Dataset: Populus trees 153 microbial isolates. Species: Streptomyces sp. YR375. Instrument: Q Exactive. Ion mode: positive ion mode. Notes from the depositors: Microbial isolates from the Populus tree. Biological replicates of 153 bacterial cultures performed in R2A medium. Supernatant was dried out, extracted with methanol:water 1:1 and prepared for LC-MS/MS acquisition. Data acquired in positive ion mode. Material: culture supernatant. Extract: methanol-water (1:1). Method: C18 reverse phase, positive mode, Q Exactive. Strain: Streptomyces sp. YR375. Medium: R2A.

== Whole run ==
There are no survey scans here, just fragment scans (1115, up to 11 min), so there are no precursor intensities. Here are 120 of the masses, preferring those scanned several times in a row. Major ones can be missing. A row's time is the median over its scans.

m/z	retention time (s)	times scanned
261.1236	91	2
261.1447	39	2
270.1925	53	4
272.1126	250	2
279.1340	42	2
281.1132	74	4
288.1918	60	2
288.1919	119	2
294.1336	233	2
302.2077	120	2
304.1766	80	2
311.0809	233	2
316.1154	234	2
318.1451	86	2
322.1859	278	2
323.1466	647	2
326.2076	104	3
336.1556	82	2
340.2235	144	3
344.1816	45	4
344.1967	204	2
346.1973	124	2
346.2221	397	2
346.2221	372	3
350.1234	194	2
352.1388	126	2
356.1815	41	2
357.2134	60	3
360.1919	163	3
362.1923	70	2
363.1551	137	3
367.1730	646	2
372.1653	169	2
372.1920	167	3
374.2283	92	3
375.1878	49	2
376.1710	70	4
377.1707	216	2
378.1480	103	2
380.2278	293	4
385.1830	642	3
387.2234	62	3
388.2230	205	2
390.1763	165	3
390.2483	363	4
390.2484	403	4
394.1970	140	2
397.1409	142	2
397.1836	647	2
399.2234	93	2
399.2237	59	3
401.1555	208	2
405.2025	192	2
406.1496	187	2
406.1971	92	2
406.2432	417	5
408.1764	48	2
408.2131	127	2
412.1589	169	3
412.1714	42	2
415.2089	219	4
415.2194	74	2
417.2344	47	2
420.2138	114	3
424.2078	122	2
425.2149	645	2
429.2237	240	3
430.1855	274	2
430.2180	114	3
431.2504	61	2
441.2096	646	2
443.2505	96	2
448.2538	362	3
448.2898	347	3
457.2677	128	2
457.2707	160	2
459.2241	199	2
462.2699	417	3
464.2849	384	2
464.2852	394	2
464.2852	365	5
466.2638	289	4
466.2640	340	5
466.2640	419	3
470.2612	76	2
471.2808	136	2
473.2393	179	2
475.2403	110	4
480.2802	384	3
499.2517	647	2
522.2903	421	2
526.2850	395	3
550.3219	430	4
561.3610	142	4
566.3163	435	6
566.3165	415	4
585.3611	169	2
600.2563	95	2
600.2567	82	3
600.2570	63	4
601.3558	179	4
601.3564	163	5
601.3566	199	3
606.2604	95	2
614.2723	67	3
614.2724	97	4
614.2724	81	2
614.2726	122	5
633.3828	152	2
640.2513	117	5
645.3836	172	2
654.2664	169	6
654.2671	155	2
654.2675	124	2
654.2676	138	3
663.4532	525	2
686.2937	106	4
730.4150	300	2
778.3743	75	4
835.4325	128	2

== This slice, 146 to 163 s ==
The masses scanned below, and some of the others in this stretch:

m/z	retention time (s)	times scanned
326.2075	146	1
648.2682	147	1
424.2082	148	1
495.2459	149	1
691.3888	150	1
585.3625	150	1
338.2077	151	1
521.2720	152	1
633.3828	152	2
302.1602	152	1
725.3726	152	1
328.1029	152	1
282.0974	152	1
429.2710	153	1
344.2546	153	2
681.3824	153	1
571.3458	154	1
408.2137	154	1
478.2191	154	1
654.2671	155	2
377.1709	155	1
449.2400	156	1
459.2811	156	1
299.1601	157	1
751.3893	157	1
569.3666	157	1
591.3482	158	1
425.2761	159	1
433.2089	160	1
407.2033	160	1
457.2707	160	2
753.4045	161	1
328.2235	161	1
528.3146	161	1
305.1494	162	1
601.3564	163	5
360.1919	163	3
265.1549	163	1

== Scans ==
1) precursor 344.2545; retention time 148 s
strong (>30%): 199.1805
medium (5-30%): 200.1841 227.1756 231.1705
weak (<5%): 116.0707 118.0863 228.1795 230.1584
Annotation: Ion C17H34N3O4+, likely [M+H]+ of C17H33N3O4; structure open. Confidence 1.00.
Candidates for C17H33N3O4 [M+H]+, with the chance of each:
Leu-Leu-Val, CC(C)CC(N)C(=O)NC(CC(C)C)C(=O)NC(C(=O)O)C(C)C, p=0.05
Ile-Ile-Val, CCC(C)C(N)C(=O)NC(C(=O)NC(C(=O)O)C(C)C)C(C)CC, p=0.05
Ile-Leu-Val, CCC(C)C(N)C(=O)NC(CC(C)C)C(=O)NC(C(=O)O)C(C)C, p=0.04
Leu-Ile-Val, CCC(C)C(NC(=O)C(N)CC(C)C)C(=O)NC(C(=O)O)C(C)C, p=0.03
not listed, p=0.83
Fragment ions:
231.1705 = C11H23N2O3+
227.1756 = C12H23N2O2+
199.1805 = C11H23N2O+

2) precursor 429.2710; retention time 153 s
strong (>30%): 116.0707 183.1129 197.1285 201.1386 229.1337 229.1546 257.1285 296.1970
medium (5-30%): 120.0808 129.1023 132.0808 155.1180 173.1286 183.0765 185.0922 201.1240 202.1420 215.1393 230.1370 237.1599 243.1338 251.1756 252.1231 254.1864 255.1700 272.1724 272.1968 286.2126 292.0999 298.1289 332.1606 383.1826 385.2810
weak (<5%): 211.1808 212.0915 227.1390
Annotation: The ion is C20H37N4O6+. Confidence 0.97. Class: Polypeptides. A better scan would help confirm this.
Fragment ions:
385.2810 = C19H37N4O4+
298.1289 = C14H20NO6+
296.1970 = C15H26N3O3+
286.2126 = C14H28N3O3+
272.1968 = C13H26N3O3+
255.1700 = C13H23N2O3+
254.1864 = C13H24N3O2+
252.1231 = C13H18NO4+
251.1756 = C14H23N2O2+
243.1338 = C11H19N2O4+
237.1599 = C13H21N2O2+
229.1546 = C11H21N2O3+
229.1337 = C14H17N2O+
227.1390 = C11H19N2O3+
215.1393 = C10H19N2O3+
212.0915 = C10H14NO4+
211.1808 = C12H23N2O+
201.1386 = C13H17N2+
201.1240 = C9H17N2O3+
197.1285 = C10H17N2O2+
185.0922 = C8H13N2O3+
183.1129 = C9H15N2O2+
183.0765 = C8H11N2O3+
173.1286 = C8H17N2O2+
155.1180 = C8H15N2O+
132.0808 = C9H10N+
129.1023 = C6H13N2O+
120.0808 = C8H10N+
116.0707 = C5H10NO2+

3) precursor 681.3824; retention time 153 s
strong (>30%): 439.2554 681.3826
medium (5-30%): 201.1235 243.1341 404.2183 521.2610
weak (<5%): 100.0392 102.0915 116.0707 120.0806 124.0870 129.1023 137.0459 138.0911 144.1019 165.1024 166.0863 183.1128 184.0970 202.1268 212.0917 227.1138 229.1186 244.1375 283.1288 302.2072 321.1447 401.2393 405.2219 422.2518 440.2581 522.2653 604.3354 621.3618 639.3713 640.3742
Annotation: Ion C32H53N6O10+, likely [M+H]+ of C32H52N6O10; structure open. Confidence 0.76.
Fragment ions:
681.3826 = C32H53N6O10+ (precursor)
639.3713 = C30H51N6O9+
604.3354 = C30H46N5O8+
521.2610 = C25H37N4O8+
404.2183 = C21H30N3O5+
321.1447 = C16H21N2O5+
243.1341 = C11H19N2O4+
227.1138 = C9H15N4O3+
201.1235 = C9H17N2O3+
184.0970 = C9H14NO3+
183.1128 = C9H15N2O2+
166.0863 = C9H12NO2+

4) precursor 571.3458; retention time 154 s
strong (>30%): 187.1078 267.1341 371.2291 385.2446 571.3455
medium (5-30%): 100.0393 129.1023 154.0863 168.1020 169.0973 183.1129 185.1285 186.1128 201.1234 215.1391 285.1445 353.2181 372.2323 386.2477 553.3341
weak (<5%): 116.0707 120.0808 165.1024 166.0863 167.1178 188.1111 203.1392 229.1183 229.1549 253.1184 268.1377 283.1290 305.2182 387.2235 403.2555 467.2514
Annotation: Ion C26H47N6O8+, likely [M+H]+ of C26H46N6O8; structure open. Confidence 0.99.
Fragment ions:
571.3455 = C26H47N6O8+ (precursor)
553.3341 = C26H45N6O7+
467.2514 = C22H35N4O7+
387.2235 = C17H31N4O6+
385.2446 = C18H33N4O5+
371.2291 = C17H31N4O5+
305.2182 = C13H29N4O4+
285.1445 = C13H21N2O5+
283.1290 = C13H19N2O5+
267.1341 = C13H19N2O4+
253.1184 = C12H17N2O4+
229.1549 = C11H21N2O3+
215.1391 = C10H19N2O3+
203.1392 = C9H19N2O3+
201.1234 = C9H17N2O3+
187.1078 = C8H15N2O3+
186.1128 = C9H16NO3+
185.1285 = C9H17N2O2+
183.1129 = C9H15N2O2+
169.0973 = C8H13N2O2+
168.1020 = C9H14NO2+
167.1178 = C9H15N2O+
166.0863 = C9H12NO2+
165.1024 = C9H13N2O+
154.0863 = C8H12NO2+
129.1023 = C6H13N2O+
120.0808 = C8H10N+
100.0393 = C4H6NO2+

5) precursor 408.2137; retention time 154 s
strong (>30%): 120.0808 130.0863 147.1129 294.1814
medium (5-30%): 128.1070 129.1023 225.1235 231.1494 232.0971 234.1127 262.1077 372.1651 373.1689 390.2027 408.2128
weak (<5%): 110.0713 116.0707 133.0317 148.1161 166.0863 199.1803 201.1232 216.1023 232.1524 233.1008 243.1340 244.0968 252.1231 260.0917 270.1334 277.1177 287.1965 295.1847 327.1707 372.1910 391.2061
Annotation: Ion C20H30N3O6+, likely [M+H]+ of C20H29N3O6; structure open. Confidence 0.97.
Fragment ions:
408.2128 = C20H30N3O6+ (precursor)
390.2027 = C20H28N3O5+
372.1910 = C20H26N3O4+
327.1707 = C19H23N2O3+
294.1814 = C15H24N3O3+
277.1177 = C14H17N2O4+
262.1077 = C14H16NO4+
252.1231 = C13H18NO4+
244.0968 = C14H14NO3+
234.1127 = C13H16NO3+
232.0971 = C13H14NO3+
231.1494 = C14H19N2O+
225.1235 = C11H17N2O3+
147.1129 = C6H15N2O2+
130.0863 = C6H12NO2+
129.1023 = C6H13N2O+
128.1070 = C7H14NO+
120.0808 = C8H10N+

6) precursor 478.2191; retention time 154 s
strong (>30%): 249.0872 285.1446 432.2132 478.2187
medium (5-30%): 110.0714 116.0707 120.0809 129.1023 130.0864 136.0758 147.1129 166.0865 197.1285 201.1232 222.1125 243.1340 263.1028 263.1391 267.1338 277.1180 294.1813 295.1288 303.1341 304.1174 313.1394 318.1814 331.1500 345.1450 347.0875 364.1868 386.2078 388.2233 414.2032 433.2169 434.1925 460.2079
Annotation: Ion C23H32N3O8+, likely [M+H]+ of C23H31N3O8; structure open. Confidence 0.94. Class: Carboxylic acids and derivatives.
Fragment ions:
478.2187 = C23H32N3O8+ (precursor)
460.2079 = C23H30N3O7+
434.1925 = C21H28N3O7+
432.2132 = C22H30N3O6+
414.2032 = C22H28N3O5+
388.2233 = C21H30N3O4+
386.2078 = C21H28N3O4+
364.1868 = C18H26N3O5+
347.0875 = C16H15N2O7+
345.1450 = C18H21N2O5+
331.1500 = C14H23N2O7+
318.1814 = C17H24N3O3+
313.1394 = C14H21N2O6+
304.1174 = C16H18NO5+
303.1341 = C16H19N2O4+
295.1288 = C14H19N2O5+
294.1813 = C15H24N3O3+
285.1446 = C13H21N2O5+
277.1180 = C14H17N2O4+
267.1338 = C13H19N2O4+
263.1391 = C14H19N2O3+
263.1028 = C13H15N2O4+
249.0872 = C12H13N2O4+
243.1340 = C11H19N2O4+
222.1125 = C12H16NO3+
201.1232 = C9H17N2O3+
197.1285 = C10H17N2O2+
166.0865 = C9H12NO2+
147.1129 = C6H15N2O2+
136.0758 = C8H10NO+
130.0864 = C6H12NO2+
129.1023 = C6H13N2O+
120.0809 = C8H10N+
116.0707 = C5H10NO2+
110.0714 = C5H8N3+

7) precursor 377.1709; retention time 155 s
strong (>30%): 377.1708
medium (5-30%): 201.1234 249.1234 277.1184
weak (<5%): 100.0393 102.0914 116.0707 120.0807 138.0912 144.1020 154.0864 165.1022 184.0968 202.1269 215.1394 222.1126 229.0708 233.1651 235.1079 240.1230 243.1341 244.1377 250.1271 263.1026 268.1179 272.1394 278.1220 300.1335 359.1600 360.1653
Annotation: Best ion formula, uncertain: C19H25N2O6+. This ion alone may not settle the call. Confidence 0.58.
Fragment ions:
377.1708 = C19H25N2O6+ (precursor)
277.1184 = C14H17N2O4+
263.1026 = C13H15N2O4+
249.1234 = C13H17N2O3+
243.1341 = C11H19N2O4+
240.1230 = C12H18NO4+
235.1079 = C12H15N2O3+
201.1234 = C9H17N2O3+
165.1022 = C9H13N2O+
144.1020 = C7H14NO2+
116.0707 = C5H10NO2+
102.0914 = C5H12NO+

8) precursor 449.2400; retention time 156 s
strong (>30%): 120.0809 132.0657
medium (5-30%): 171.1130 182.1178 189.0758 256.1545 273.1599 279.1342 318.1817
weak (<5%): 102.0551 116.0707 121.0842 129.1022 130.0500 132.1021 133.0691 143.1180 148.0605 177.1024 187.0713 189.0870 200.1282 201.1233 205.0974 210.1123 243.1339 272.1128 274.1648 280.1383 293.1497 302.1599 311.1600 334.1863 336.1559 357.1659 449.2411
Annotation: Ion C22H33N4O6+, likely [M+H]+ of C22H32N4O6; structure open. Confidence 0.96.
Candidates for C22H32N4O6 [M+H]+, with the chance of each:
CC(C)CC(N)C(=O)NCC(=O)NC(Cc1ccccc1)C(=O)N1CC(O)CC1C(=O)O (in silico), p=0.17
not listed, p=0.83
Fragment ions:
449.2411 = C22H33N4O6+ (precursor)
318.1817 = C17H24N3O3+
279.1342 = C14H19N2O4+
273.1599 = C16H21N2O2+
256.1545 = C13H22NO4+
189.0758 = C8H13O5+
182.1178 = C10H16NO2+
171.1130 = C8H15N2O2+
132.0657 = C5H10NO3+
120.0809 = C8H10N+

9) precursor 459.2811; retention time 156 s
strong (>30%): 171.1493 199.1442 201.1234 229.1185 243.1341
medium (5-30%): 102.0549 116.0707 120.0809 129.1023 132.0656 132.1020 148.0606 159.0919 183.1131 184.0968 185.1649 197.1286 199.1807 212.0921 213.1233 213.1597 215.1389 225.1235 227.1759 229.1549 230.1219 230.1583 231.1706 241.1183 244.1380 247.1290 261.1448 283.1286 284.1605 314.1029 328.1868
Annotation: Ion C21H39N4O7+, likely [M+H]+ of C21H38N4O7; structure open. Confidence 0.94.
Fragment ions:
328.1868 = C15H26N3O5+
284.1605 = C13H22N3O4+
283.1286 = C13H19N2O5+
261.1448 = C11H21N2O5+
247.1290 = C10H19N2O5+
243.1341 = C11H19N2O4+
241.1183 = C11H17N2O4+
231.1706 = C11H23N2O3+
229.1549 = C11H21N2O3+
229.1185 = C10H17N2O4+
227.1759 = C12H23N2O2+
225.1235 = C11H17N2O3+
215.1389 = C10H19N2O3+
213.1597 = C11H21N2O2+
213.1233 = C10H17N2O3+
212.0921 = C10H14NO4+
201.1234 = C9H17N2O3+
199.1807 = C11H23N2O+
199.1442 = C10H19N2O2+
197.1286 = C10H17N2O2+
185.1649 = C10H21N2O+
184.0968 = C9H14NO3+
183.1131 = C9H15N2O2+
171.1493 = C9H19N2O+
159.0919 = C10H11N2+
148.0606 = C5H10NO4+
132.1020 = C6H14NO2+
132.0656 = C5H10NO3+
129.1023 = C6H13N2O+
120.0809 = C8H10N+
116.0707 = C5H10NO2+
102.0549 = C4H8NO2+

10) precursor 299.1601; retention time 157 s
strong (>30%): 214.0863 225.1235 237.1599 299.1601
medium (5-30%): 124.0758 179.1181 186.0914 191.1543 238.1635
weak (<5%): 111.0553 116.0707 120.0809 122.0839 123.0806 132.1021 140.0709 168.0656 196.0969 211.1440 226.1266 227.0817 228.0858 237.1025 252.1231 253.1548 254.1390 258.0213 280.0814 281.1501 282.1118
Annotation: Ion C14H23N2O5+, likely [M+H]+ of C14H22N2O5; structure open. Confidence 0.78.
Candidates for C14H22N2O5 [M+H]+, with the chance of each:
CC(CN1C(=O)N(CC2CO2)C(C)(C)C1=O)OCC1CO1, p=0.38
not listed, p=0.62
Fragment ions:
299.1601 = C14H23N2O5+ (precursor)
237.1599 = C13H21N2O2+
225.1235 = C11H17N2O3+
214.0863 = C13H12NO2+
191.1543 = C12H19N2+
186.0914 = C12H12NO+
179.1181 = C10H15N2O+
132.1021 = C6H14NO2+
124.0758 = C7H10NO+

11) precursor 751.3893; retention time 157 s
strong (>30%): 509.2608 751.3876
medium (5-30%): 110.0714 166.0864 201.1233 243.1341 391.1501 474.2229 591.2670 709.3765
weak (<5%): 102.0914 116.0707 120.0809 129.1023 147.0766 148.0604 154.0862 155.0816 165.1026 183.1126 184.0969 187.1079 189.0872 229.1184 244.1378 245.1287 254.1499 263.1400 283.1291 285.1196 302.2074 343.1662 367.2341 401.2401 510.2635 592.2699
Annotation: Small ions: 165.1026 C9H13N2O+, 154.0862 C8H12NO2+, 110.0714 C5H8N3+, 102.0914 C5H12NO+.

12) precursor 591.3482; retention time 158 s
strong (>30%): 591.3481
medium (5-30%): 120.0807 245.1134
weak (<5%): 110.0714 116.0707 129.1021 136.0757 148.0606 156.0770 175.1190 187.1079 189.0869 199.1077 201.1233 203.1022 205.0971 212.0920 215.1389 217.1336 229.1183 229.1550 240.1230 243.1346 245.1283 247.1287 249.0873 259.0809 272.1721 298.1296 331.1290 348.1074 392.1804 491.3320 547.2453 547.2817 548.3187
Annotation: Ion C27H48N6NaO7+, likely [M+Na]+ of C27H48N6O7; structure open. This ion alone may not settle the call. Confidence 0.87.
Fragment ions:
591.3481 = C27H48N6NaO7+ (precursor)
548.3187 = C26H45N4NaO7+•
491.3320 = C23H44N6NaO4+
272.1721 = C11H22N5O3+
249.0873 = C12H13N2O4+
245.1283 = C14H17N2O2+
245.1134 = C10H17N2O5+
229.1550 = C11H21N2O3+
217.1336 = C13H17N2O+
215.1389 = C10H19N2O3+
212.0920 = C10H14NO4+
205.0971 = C11H13N2O2+
201.1233 = C9H17N2O3+
199.1077 = C9H15N2O3+
187.1079 = C8H15N2O3+
175.1190 = C6H15N4O2+
156.0770 = C6H10N3O2+
148.0606 = C5H10NO4+
136.0757 = C8H10NO+
129.1021 = C6H13N2O+
120.0807 = C8H10N+
116.0707 = C5H10NO2+
110.0714 = C5H8N3+

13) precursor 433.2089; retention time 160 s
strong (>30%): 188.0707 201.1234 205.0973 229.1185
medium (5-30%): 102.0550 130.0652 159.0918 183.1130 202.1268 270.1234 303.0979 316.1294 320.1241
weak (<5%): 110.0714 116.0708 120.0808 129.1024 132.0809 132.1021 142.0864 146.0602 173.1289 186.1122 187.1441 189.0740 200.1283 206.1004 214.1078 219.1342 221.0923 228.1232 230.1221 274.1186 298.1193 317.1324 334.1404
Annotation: Tentatively CC(C)C(N)C(=O)NC(Cc1c[nH]c2ccccc12)C(=O)NC(CCC(=O)O)C(=O)O or a related isomer (C21H28N4O6, [M+H]+). Confidence 0.52.
Fragment ions:
320.1241 = C15H18N3O5+
316.1294 = C16H18N3O4+
303.0979 = C15H15N2O5+
270.1234 = C15H16N3O2+
229.1185 = C10H17N2O4+
219.1342 = C9H19N2O4+
205.0973 = C11H13N2O2+
201.1234 = C9H17N2O3+
188.0707 = C11H10NO2+
187.1441 = C9H19N2O2+
183.1130 = C9H15N2O2+
159.0918 = C10H11N2+
130.0652 = C9H8N+
102.0550 = C4H8NO2+

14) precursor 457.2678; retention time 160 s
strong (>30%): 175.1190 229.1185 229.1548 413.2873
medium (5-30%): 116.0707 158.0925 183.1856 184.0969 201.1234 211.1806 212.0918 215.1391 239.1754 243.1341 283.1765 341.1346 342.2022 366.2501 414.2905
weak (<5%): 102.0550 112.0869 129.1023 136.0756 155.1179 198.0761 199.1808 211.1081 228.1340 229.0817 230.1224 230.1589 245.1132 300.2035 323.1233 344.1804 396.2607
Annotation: Best ion formula, uncertain: C21H37N4O7+. A better scan would help confirm this. Confidence 0.71.
Fragment ions:
342.2022 = C16H28N3O5+
341.1346 = C15H21N2O7+
243.1341 = C11H19N2O4+
239.1754 = C13H23N2O2+
229.1548 = C11H21N2O3+
229.1185 = C10H17N2O4+
215.1391 = C10H19N2O3+
212.0918 = C10H14NO4+
211.1806 = C12H23N2O+
201.1234 = C9H17N2O3+
184.0969 = C9H14NO3+
183.1856 = C11H23N2+
175.1190 = C6H15N4O2+
158.0925 = C6H12N3O2+
155.1179 = C8H15N2O+
116.0707 = C5H10NO2+

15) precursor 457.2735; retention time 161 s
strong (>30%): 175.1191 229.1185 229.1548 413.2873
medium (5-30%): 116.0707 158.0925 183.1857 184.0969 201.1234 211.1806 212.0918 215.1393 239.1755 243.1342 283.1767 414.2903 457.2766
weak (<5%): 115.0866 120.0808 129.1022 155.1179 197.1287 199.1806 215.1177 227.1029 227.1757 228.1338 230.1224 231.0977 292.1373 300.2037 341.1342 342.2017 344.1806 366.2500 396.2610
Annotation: Small ions: 158.0925 C6H12N3O2+, 116.0707 C5H10NO2+.

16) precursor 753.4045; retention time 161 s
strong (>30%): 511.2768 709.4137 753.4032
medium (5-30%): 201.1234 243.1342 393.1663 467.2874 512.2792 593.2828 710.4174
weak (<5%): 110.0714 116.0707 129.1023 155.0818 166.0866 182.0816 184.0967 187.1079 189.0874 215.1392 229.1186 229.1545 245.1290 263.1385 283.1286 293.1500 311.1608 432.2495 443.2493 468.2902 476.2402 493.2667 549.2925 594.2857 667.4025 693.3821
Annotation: Precursor loses CO2 to 709.4137, C3H2O3 to 667.4025. Small ions: 155.0818 C7H11N2O2+, 116.0707 C5H10NO2+, 110.0714 C5H8N3+. Tentative formulas, best first: C35H57N6O12+ 0.13.

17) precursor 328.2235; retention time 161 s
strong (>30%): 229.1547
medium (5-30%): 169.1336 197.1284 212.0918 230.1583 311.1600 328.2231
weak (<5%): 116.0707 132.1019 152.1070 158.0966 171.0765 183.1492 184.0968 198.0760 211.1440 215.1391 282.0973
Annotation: Tentatively Diprotin B, CC(C)CC(NC(=O)C1CCCN1C(=O)C(N)C(C)C)C(=O)O or a related isomer (C16H29N3O4, [M+H]+). Confidence 0.53.
Candidates for C16H29N3O4 [M+H]+, with the chance of each:
Diprotin B, CC(C)CC(NC(=O)C1CCCN1C(=O)C(N)C(C)C)C(=O)O, p=0.38
CCC(C)C(NC(=O)C1CCCN1C(=O)C(N)C(C)C)C(=O)O, p=0.31
not listed, p=0.31
Fragment ions:
328.2231 = C16H30N3O4+ (precursor)
229.1547 = C11H21N2O3+
212.0918 = C10H14NO4+
197.1284 = C10H17N2O2+
184.0968 = C9H14NO3+
183.1492 = C10H19N2O+
169.1336 = C9H17N2O+

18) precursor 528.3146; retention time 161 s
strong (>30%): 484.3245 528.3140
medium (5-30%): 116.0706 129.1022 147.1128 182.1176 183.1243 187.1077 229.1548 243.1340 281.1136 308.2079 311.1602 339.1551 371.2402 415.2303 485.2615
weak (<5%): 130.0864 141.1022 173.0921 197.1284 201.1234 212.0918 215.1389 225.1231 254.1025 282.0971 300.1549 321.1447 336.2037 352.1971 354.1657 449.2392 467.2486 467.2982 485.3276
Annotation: Precursor loses CO2 to 484.3245. Small ions: 173.0921 C7H13N2O3+, 147.1128 C6H15N2O2+, 141.1022 C7H13N2O+, 130.0864 C6H12NO2+, 129.1022 C6H13N2O+, 116.0706 C5H10NO2+.

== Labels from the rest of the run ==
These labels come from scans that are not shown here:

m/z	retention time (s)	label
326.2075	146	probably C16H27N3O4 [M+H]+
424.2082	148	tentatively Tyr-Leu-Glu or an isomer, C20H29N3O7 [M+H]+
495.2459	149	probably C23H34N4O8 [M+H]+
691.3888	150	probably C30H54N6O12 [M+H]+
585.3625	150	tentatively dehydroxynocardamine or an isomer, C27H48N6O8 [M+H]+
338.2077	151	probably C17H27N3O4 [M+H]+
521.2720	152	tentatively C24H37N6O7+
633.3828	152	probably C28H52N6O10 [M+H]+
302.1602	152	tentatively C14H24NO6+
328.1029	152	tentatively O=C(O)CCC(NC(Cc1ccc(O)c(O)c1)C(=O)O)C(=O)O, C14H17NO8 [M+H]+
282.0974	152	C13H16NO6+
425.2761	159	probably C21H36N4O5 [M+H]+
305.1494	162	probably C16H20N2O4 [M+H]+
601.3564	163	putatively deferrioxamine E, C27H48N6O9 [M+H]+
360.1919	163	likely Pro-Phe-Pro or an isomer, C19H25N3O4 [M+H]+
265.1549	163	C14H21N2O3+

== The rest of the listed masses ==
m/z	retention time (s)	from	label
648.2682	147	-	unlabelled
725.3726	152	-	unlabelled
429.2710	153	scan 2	probably C20H37N4O6+
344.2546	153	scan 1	probably C17H33N3O4 [M+H]+
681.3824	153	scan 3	probably C32H52N6O10 [M+H]+
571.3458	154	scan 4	probably C26H46N6O8 [M+H]+
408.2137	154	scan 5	probably C20H29N3O6 [M+H]+
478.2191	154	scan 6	probably C23H31N3O8 [M+H]+
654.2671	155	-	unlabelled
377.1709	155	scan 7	tentatively C19H25N2O6+
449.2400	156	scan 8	probably C22H32N4O6 [M+H]+
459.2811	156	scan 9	probably C21H38N4O7 [M+H]+
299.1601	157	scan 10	probably C14H22N2O5 [M+H]+
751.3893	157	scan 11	unlabelled
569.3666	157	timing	probably [M+H]+ of the molecule that gives 591.3482 (C27H48N6O7)
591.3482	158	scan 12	probably C27H48N6O7 [M+Na]+
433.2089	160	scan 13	tentatively CC(C)C(N)C(=O)NC(Cc1c[nH]c2ccccc12)C(=O)NC(CCC(=O)O)C(=O)O or an isomer, C21H28N4O6 [M+H]+
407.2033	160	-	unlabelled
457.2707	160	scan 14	tentatively C21H37N4O7+
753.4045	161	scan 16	unlabelled
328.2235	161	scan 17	tentatively Diprotin B or an isomer, C16H29N3O4 [M+H]+
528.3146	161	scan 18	unlabelled

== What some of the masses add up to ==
- At 158 s, 2 masses probably come from one molecule, C27H48N6O7: 591.3482 [M+Na]+ and 569.3666 [M+H]+.